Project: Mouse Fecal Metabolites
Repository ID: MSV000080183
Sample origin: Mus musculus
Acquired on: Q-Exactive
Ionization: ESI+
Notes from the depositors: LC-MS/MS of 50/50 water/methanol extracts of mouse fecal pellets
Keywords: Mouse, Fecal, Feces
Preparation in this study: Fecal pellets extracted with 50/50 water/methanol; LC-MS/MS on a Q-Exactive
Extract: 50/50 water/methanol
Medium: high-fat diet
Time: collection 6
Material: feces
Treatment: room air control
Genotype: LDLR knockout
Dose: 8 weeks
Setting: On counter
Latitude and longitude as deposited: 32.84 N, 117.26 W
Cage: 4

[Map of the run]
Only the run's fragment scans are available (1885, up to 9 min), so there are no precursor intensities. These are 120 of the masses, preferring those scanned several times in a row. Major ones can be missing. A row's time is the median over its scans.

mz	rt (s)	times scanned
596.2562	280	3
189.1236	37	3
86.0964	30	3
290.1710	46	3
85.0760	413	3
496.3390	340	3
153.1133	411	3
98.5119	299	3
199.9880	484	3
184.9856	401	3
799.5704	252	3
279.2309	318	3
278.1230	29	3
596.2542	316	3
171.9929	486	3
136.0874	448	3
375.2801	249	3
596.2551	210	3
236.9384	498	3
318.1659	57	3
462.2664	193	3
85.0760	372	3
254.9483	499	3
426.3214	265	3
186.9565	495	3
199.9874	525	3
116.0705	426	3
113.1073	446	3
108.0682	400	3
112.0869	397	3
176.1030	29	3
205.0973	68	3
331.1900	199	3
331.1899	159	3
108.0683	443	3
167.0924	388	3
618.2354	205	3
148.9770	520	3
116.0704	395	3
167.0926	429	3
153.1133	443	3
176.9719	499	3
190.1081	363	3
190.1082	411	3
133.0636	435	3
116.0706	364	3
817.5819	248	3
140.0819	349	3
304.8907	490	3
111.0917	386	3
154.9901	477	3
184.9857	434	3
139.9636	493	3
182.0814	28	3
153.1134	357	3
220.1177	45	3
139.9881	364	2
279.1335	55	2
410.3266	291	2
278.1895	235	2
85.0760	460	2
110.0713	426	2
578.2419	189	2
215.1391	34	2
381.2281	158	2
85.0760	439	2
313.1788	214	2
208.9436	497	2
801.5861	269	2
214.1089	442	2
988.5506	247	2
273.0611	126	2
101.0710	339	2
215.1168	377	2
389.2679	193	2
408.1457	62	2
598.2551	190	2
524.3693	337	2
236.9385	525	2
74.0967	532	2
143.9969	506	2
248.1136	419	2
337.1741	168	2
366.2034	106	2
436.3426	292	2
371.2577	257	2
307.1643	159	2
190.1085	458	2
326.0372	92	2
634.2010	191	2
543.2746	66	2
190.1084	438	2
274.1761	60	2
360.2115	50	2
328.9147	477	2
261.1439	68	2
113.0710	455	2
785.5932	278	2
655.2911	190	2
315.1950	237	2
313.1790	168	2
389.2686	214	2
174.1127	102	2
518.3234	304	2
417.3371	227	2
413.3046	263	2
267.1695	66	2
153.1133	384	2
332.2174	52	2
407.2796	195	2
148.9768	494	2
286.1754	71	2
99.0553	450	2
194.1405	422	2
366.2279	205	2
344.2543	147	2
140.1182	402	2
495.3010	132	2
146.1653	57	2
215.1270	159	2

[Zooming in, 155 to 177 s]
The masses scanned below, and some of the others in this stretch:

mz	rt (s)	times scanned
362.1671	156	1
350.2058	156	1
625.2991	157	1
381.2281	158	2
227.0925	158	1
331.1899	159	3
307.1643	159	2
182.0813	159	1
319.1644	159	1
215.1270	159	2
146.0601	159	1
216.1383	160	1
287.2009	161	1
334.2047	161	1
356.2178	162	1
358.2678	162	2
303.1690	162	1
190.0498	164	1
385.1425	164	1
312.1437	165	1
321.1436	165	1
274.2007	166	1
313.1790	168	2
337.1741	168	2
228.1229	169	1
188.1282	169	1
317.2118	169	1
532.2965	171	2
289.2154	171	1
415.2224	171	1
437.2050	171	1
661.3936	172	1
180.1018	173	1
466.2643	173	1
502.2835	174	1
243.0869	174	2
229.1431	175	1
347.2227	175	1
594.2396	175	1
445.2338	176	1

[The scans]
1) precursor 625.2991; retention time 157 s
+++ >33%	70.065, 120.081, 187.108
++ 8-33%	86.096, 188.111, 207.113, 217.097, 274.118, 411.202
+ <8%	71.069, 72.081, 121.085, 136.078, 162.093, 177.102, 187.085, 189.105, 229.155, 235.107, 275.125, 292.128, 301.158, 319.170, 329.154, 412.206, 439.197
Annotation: C31H41N6O8+; most likely C31H40N6O8 as [M+H]+. No structure assigned. Estimated probability 0.99. Class: Polypeptides.
Assigned peaks: 70.065: C4H8N+; 72.081: C4H10N+; 86.096: C5H12N+; 120.081: C8H10N+; 177.102: C10H13N2O+; 187.108: C8H15N2O3+; 207.113: C11H15N2O2+; 217.097: C12H13N2O2+; 229.155: C11H21N2O3+; 235.107: C12H15N2O3+; 274.118: C14H16N3O3+; 292.128: C14H18N3O4+
Chance of each structure for C31H40N6O8 [M+H]+: CC(NC(=O)C1CCCN1C(=O)C(Cc1ccccc1)NC(=O)CNC(=O)C(CO)NC(=O)C(N)Cc1ccccc1)C(=O)O (in silico): 0.21; something else: 0.79

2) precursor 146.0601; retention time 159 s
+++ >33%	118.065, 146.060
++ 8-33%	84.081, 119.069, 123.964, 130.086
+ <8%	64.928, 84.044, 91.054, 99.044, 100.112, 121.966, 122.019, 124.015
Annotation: The ion is C9H8NO+. Estimated probability 1.00. Class: Indoles and derivatives.
Assigned peaks: 91.054: C7H7+; 118.065: C8H8N+; 146.060: C9H8NO+ (precursor)

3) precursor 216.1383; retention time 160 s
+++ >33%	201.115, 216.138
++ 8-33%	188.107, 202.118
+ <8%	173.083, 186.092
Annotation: The ion is C14H18NO+. Estimated probability 1.00.
Assigned peaks: 188.107: C12H14NO+; 201.115: C13H15NO+•; 216.138: C14H18NO+ (precursor)

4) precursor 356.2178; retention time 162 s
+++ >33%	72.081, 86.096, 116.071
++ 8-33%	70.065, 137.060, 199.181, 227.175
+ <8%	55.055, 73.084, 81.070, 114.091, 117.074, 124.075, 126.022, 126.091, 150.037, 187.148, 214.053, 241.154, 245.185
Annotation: C17H30N3O5+; most likely C17H29N3O5 as [M+H]+. No structure assigned. Estimated probability 0.97.
Assigned peaks: 70.065: C4H8N+; 72.081: C4H10N+; 86.096: C5H12N+; 116.071: C5H10NO2+; 137.060: C8H9O2+; 199.181: C11H23N2O+; 227.175: C12H23N2O2+
Chance of each structure for C17H29N3O5 [M+H]+: CC(C)CC(NC=O)C(=O)NC(C(=O)N1CCCC1C(=O)O)C(C)C (in silico): 0.06; CCC(C)C(NC=O)C(=O)NC(C(=O)N1CCCC1C(=O)O)C(C)C (in silico): 0.04; something else: 0.90

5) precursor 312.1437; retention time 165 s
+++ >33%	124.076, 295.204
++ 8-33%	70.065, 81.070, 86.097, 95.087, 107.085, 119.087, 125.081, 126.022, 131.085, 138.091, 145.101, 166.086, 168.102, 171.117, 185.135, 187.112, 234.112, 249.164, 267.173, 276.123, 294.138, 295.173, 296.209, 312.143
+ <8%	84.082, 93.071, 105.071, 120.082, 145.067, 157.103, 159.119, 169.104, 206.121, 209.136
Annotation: The ion is C15H22NO6+. Estimated probability 1.00.
Assigned peaks: 70.065: C4H8N+; 81.070: C6H9+; 84.082: C5H10N+; 86.097: C5H12N+; 93.071: C7H9+; 105.071: C8H9+; 107.085: C8H11+; 124.076: C7H10NO+; 131.085: C10H11+; 138.091: C8H12NO+; 145.101: C11H13+; 166.086: C9H12NO2+; 168.102: C9H14NO2+; 171.117: C13H15+; 187.112: C13H15O+; 234.112: C13H16NO3+; 276.123: C15H18NO4+; 312.143: C15H22NO6+ (precursor)
Chance of each structure for C15H21NO6 [M+H]+: Domoic acid, CC(=CC=CC(C)C(=O)O)C1CNC(C(=O)O)C1CC(=O)O: 0.13; something else: 0.87

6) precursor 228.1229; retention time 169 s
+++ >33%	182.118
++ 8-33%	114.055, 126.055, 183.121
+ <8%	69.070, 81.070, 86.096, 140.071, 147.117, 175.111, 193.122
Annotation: C11H18NO4+; most likely C11H17NO4 as [M+H]+. No structure assigned. Estimated probability 0.98. Class: Carboxylic acids and derivatives.
Assigned peaks: 69.070: C5H9+; 114.055: C5H8NO2+; 126.055: C6H8NO2+; 140.071: C7H10NO2+; 182.118: C10H16NO2+
Chance of each structure for C11H17NO4 [M+H]+: 2-(2,6-dioxopiperidin-1-yl)-4-methylpentanoic acid, CC(C)CC(C(=O)O)N1C(=O)CCCC1=O: 0.15; 2-(2,6-dioxopiperidin-1-yl)-3-methylpentanoic acid, CCC(C)C(C(=O)O)N1C(=O)CCCC1=O: 0.14; 2-(2,6-dioxopiperidin-1-yl)hexanoic acid, CCCCC(C(=O)O)N1C(=O)CCCC1=O: 0.08; something else: 0.63

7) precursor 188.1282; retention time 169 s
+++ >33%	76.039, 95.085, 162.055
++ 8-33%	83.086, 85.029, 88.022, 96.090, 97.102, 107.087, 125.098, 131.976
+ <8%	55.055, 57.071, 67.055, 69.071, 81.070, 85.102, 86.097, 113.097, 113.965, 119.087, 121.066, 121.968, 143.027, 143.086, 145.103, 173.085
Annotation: C9H18NO3+; most likely C9H17NO3 as [M+H]+. No structure assigned. Estimated probability 0.92. Class: Carboxylic acids and derivatives.
Assigned peaks: 55.055: C4H7+; 69.071: C5H9+; 76.039: C2H6NO2+; 83.086: C6H11+; 85.029: C4H5O2+; 85.102: C6H13+; 95.085: C7H11+; 97.102: C7H13+
Chance of each structure for C9H17NO3 [M+H]+: N-Heptanoylglycine, CCCCCCC(=O)NCC(=O)O: 0.44; 4-methylhexanoylglycine, CCC(C)CCC(=O)NCC(=O)O: 0.14; CC(C)CCCC(=O)NCC(=O)O (in silico): 0.04; something else: 0.38

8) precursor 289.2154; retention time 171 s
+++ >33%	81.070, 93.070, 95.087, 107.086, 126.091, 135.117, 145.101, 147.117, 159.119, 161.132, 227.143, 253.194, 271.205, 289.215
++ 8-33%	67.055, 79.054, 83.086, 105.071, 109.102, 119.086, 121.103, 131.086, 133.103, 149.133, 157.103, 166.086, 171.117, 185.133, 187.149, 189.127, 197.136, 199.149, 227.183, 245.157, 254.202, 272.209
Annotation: The ion is C19H29O2+. Estimated probability 1.00. Class: Steroids and steroid derivatives.
Assigned peaks: 67.055: C5H7+; 79.054: C6H7+; 81.070: C6H9+; 83.086: C6H11+; 93.070: C7H9+; 95.087: C7H11+; 107.086: C8H11+; 119.086: C9H11+; 131.086: C10H11+; 135.117: C10H15+; 145.101: C11H13+; 147.117: C11H15+; 149.133: C11H17+; 161.132: C12H17+; 171.117: C13H15+; 185.133: C14H17+; 187.149: C14H19+; 189.127: C13H17O+; 199.149: C15H19+; 227.143: C16H19O+; 253.194: C19H25+; 254.202: C19H26+•; 271.205: C19H27O+; 289.215: C19H29O2+ (precursor)
Chance of each structure: Dehydroepiandrosterone, CC12CCC3C(CC=C4CC(O)CCC43C)C1CCC2=O as [M+H]+: 0.43; CC12CCC3C(CCC4=CCC(O)CC43C)C1CCC2=O as [M+H]+: 0.11; beta-AET, CC12CCC(O)CC1=CC(O)C1C2CCC2(C)C(O)CCC12 as [M+H-H2O]+: 0.06; something else: 0.40

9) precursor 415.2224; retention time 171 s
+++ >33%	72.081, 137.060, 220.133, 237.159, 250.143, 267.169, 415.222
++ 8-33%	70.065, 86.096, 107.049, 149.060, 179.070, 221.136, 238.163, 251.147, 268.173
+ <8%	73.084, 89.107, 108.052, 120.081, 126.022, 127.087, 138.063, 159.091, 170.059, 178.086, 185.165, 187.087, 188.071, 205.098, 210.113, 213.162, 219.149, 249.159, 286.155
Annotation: C23H31N2O5+; most likely C23H30N2O5 as [M+H]+. No structure assigned. Estimated probability 0.99. Class: Phenols.
Assigned peaks: 70.065: C4H8N+; 72.081: C4H10N+; 86.096: C5H12N+; 107.049: C7H7O+; 127.087: C6H11N2O+; 137.060: C8H9O2+; 149.060: C9H9O2+; 159.091: C10H11N2+; 179.070: C10H11O3+; 185.165: C10H21N2O+; 188.071: C11H10NO2+; 219.149: C13H19N2O+; 220.133: C13H18NO2+; 237.159: C13H21N2O2+; 249.159: C14H21N2O2+; 250.143: C14H20NO3+; 267.169: C14H23N2O3+; 415.222: C23H31N2O5+ (precursor)
Chance of each structure for C23H30N2O5 [M+H]+: COc1cc(CCC(=O)NCCCCNC(=O)CCc2ccc(O)cc2)ccc1O (in silico): 0.21; something else: 0.79

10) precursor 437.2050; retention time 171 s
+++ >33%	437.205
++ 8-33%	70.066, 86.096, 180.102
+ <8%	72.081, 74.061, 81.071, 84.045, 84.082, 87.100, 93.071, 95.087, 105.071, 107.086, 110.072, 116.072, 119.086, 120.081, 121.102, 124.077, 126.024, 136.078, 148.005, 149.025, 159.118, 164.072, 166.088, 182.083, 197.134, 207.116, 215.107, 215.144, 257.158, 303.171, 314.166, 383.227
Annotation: Comes out with scan 9, and together they fit one molecule, C23H30N2O5, as [M+H]+ there and [M+Na]+ here. So this ion is probably C23H30N2NaO5+.
Assigned peaks: 70.066: C4H8N+; 72.081: C4H10N+; 74.061: C3H8NO+; 81.071: C6H9+; 84.045: C4H6NO+; 84.082: C5H10N+; 86.096: C5H12N+; 93.071: C7H9+; 105.071: C8H9+; 107.086: C8H11+; 119.086: C9H11+; 120.081: C8H10N+; 121.102: C9H13+; 124.077: C7H10NO+; 180.102: C10H14NO2+; 207.116: C16H15+; 215.107: C14H15O2+; 215.144: C15H19O+; 314.166: C21H23NaO+•; 437.205: C23H30N2NaO5+ (precursor)

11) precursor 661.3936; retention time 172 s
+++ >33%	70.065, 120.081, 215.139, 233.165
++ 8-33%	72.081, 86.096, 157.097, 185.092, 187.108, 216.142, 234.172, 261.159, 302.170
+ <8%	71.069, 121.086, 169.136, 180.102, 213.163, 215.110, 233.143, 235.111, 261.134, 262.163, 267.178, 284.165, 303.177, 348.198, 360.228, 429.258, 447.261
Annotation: C33H53N6O8+; most likely C33H52N6O8 as [M+H]+. No structure assigned. Estimated probability 0.99. Class: Polypeptides.
Assigned peaks: 70.065: C4H8N+; 72.081: C4H10N+; 86.096: C5H12N+; 120.081: C8H10N+; 157.097: C7H13N2O2+; 185.092: C8H13N2O3+; 187.108: C8H15N2O3+; 215.139: C10H19N2O3+; 233.165: C14H21N2O+; 234.172: C12H20N5+; 261.159: C15H21N2O2+; 302.170: C13H24N3O5+; 303.177: C11H23N6O4+; 360.228: C20H30N3O3+; 447.261: C23H35N4O5+
Chance of each structure for C33H52N6O8 [M+H]+: CC(C)CC(NC(=O)C(N)Cc1ccccc1)C(=O)NC(C(=O)NC(CO)C(=O)N1CCCC1C(=O)NC(C(=O)O)C(C)C)C(C)C (in silico): 0.14; something else: 0.86

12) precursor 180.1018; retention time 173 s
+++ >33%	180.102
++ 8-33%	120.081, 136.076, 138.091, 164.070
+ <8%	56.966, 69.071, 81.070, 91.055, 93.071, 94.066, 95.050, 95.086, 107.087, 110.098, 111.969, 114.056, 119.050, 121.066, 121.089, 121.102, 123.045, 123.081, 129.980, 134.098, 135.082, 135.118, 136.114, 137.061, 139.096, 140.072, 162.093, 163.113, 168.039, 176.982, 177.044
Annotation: The ion is C10H14NO2+. Estimated probability 0.99.
Assigned peaks: 91.055: C7H7+; 93.071: C7H9+; 94.066: C6H8N+; 107.087: C8H11+; 114.056: C5H8NO2+; 120.081: C8H10N+; 121.089: C8H11N+•; 123.081: C8H11O+; 136.076: C8H10NO+; 137.061: C8H9O2+; 138.091: C8H12NO+; 164.070: C9H10NO2+; 180.102: C10H14NO2+ (precursor)

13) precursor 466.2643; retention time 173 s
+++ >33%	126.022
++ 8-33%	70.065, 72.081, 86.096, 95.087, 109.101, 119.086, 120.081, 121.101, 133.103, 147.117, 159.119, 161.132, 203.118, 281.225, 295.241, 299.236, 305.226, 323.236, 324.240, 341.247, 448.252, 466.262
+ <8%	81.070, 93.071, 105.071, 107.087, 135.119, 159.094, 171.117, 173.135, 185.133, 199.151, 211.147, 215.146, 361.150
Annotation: The ion is C25H40NO5S+. Estimated probability 0.99. Class: Steroids and steroid derivatives.
Assigned peaks: 70.065: C4H8N+; 72.081: C4H10N+; 81.070: C6H9+; 86.096: C5H12N+; 93.071: C7H9+; 95.087: C7H11+; 109.101: C8H13+; 119.086: C9H11+; 120.081: C8H10N+; 121.101: C9H13+; 126.022: C2H8NO3S+; 147.117: C11H15+; 161.132: C12H17+; 171.117: C13H15+; 173.135: C10H21S+; 185.133: C14H17+; 199.151: C12H23S+; 215.146: C12H23OS+; 281.225: C21H29+; 295.241: C22H31+; 299.236: C21H31O+; 305.226: C23H29+; 323.236: C23H31O+; 341.247: C23H33O2+; 448.252: C25H38NO4S+; 466.262: C25H40NO5S+ (precursor)

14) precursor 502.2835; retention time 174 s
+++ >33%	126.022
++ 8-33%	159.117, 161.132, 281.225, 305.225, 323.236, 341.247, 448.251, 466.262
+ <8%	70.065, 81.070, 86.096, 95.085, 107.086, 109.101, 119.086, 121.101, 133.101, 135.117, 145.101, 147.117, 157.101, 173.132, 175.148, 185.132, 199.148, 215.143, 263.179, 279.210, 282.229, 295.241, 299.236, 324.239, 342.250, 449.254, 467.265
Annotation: C25H44NO7S+; most likely C25H43NO7S as [M+H]+. No structure assigned. Estimated probability 0.98. Class: Steroids and steroid derivatives.
Assigned peaks: 81.070: C6H9+; 86.096: C5H12N+; 95.085: C7H11+; 107.086: C8H11+; 109.101: C8H13+; 119.086: C9H11+; 121.101: C9H13+; 126.022: C2H8NO3S+; 133.101: C10H13+; 145.101: C11H13+; 147.117: C11H15+; 157.101: C12H13+; 159.117: C12H15+; 161.132: C12H17+; 173.132: C13H17+; 175.148: C13H19+; 185.132: C14H17+; 199.148: C15H19+; 215.143: C15H19O+; 295.241: C22H31+; 299.236: C21H31O+; 305.225: C23H29+; 323.236: C23H31O+; 341.247: C23H33O2+; 448.251: C25H38NO4S+; 466.262: C25H40NO5S+
Chance of each structure for C25H43NO7S [M+H]+: CC(CC(=O)NCCS(=O)(=O)O)C1CCC2C3C(O)C(O)C4CC(O)CCC4(C)C3CCC12C (in silico): 0.13; CC(CC(=O)NCCS(=O)(=O)O)C1CCC2C3C(O)CC4CC(O)CCC4(C)C3CC(O)C12C: 0.06; CC12CCC(O)CC1CC(O)C1C2CCC2(C)C(C(CO)CC(=O)NCCS(=O)(=O)O)CCC12 (in silico): 0.03; something else: 0.78

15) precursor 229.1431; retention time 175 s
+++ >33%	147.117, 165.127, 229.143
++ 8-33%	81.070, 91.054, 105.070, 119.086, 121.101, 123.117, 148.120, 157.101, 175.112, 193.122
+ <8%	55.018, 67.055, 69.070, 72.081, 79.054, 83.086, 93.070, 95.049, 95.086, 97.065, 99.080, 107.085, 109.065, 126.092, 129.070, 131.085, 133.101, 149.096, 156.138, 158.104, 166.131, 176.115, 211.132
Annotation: The ion is C12H21O4+. Estimated probability 1.00.
Assigned peaks: 67.055: C5H7+; 69.070: C5H9+; 79.054: C6H7+; 81.070: C6H9+; 91.054: C7H7+; 93.070: C7H9+; 95.086: C7H11+; 97.065: C6H9O+; 105.070: C8H9+; 107.085: C8H11+; 109.065: C7H9O+; 119.086: C9H11+; 121.101: C9H13+; 123.117: C9H15+; 133.101: C10H13+; 147.117: C11H15+; 157.101: C12H13+; 165.127: C11H17O+; 175.112: C12H15O+; 193.122: C12H17O2+; 211.132: C12H19O3+; 229.143: C12H21O4+ (precursor)

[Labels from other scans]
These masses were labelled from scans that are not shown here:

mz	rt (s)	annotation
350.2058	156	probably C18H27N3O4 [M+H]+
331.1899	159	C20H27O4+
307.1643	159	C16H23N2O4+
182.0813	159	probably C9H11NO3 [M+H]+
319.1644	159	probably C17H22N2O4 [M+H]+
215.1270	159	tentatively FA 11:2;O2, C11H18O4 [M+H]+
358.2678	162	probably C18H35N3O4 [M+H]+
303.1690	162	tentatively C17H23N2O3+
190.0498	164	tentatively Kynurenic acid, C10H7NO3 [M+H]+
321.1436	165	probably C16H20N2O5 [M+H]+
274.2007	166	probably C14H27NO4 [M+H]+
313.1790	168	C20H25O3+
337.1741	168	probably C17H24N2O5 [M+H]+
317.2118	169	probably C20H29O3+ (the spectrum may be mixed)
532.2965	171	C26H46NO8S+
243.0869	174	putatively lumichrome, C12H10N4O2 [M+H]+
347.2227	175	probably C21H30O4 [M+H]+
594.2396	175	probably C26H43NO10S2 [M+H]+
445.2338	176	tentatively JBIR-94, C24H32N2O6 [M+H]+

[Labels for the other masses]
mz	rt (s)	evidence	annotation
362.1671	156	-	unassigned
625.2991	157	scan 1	probably C31H40N6O8 [M+H]+
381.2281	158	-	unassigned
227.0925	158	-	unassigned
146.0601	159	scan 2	C9H8NO+
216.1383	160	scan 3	C14H18NO+
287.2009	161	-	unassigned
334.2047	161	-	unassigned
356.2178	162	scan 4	probably C17H29N3O5 [M+H]+
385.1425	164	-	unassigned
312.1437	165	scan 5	C15H22NO6+
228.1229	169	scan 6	probably C11H17NO4 [M+H]+
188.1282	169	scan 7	probably C9H17NO3 [M+H]+
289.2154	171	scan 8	C19H29O2+
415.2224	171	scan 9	probably C23H30N2O5 [M+H]+
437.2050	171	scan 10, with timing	probably [M+Na]+ of the molecule that gives 415.2224 (C23H30N2O5)
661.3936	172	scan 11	probably C33H52N6O8 [M+H]+
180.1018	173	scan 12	C10H14NO2+
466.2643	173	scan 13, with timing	probably [M+H-2H2O]+ of the molecule that gives 502.2835 (C25H43NO7S)
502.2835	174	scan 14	probably C25H43NO7S [M+H]+
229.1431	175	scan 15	C12H21O4+

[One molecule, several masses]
- At 171 s, 2 masses probably come from one molecule, C23H30N2O5: 415.2224 [M+H]+ and 437.2050 [M+Na]+.
- At 174 s, 2 masses probably come from one molecule, C25H43NO7S: 502.2835 [M+H]+ and 466.2643 [M+H-2H2O]+.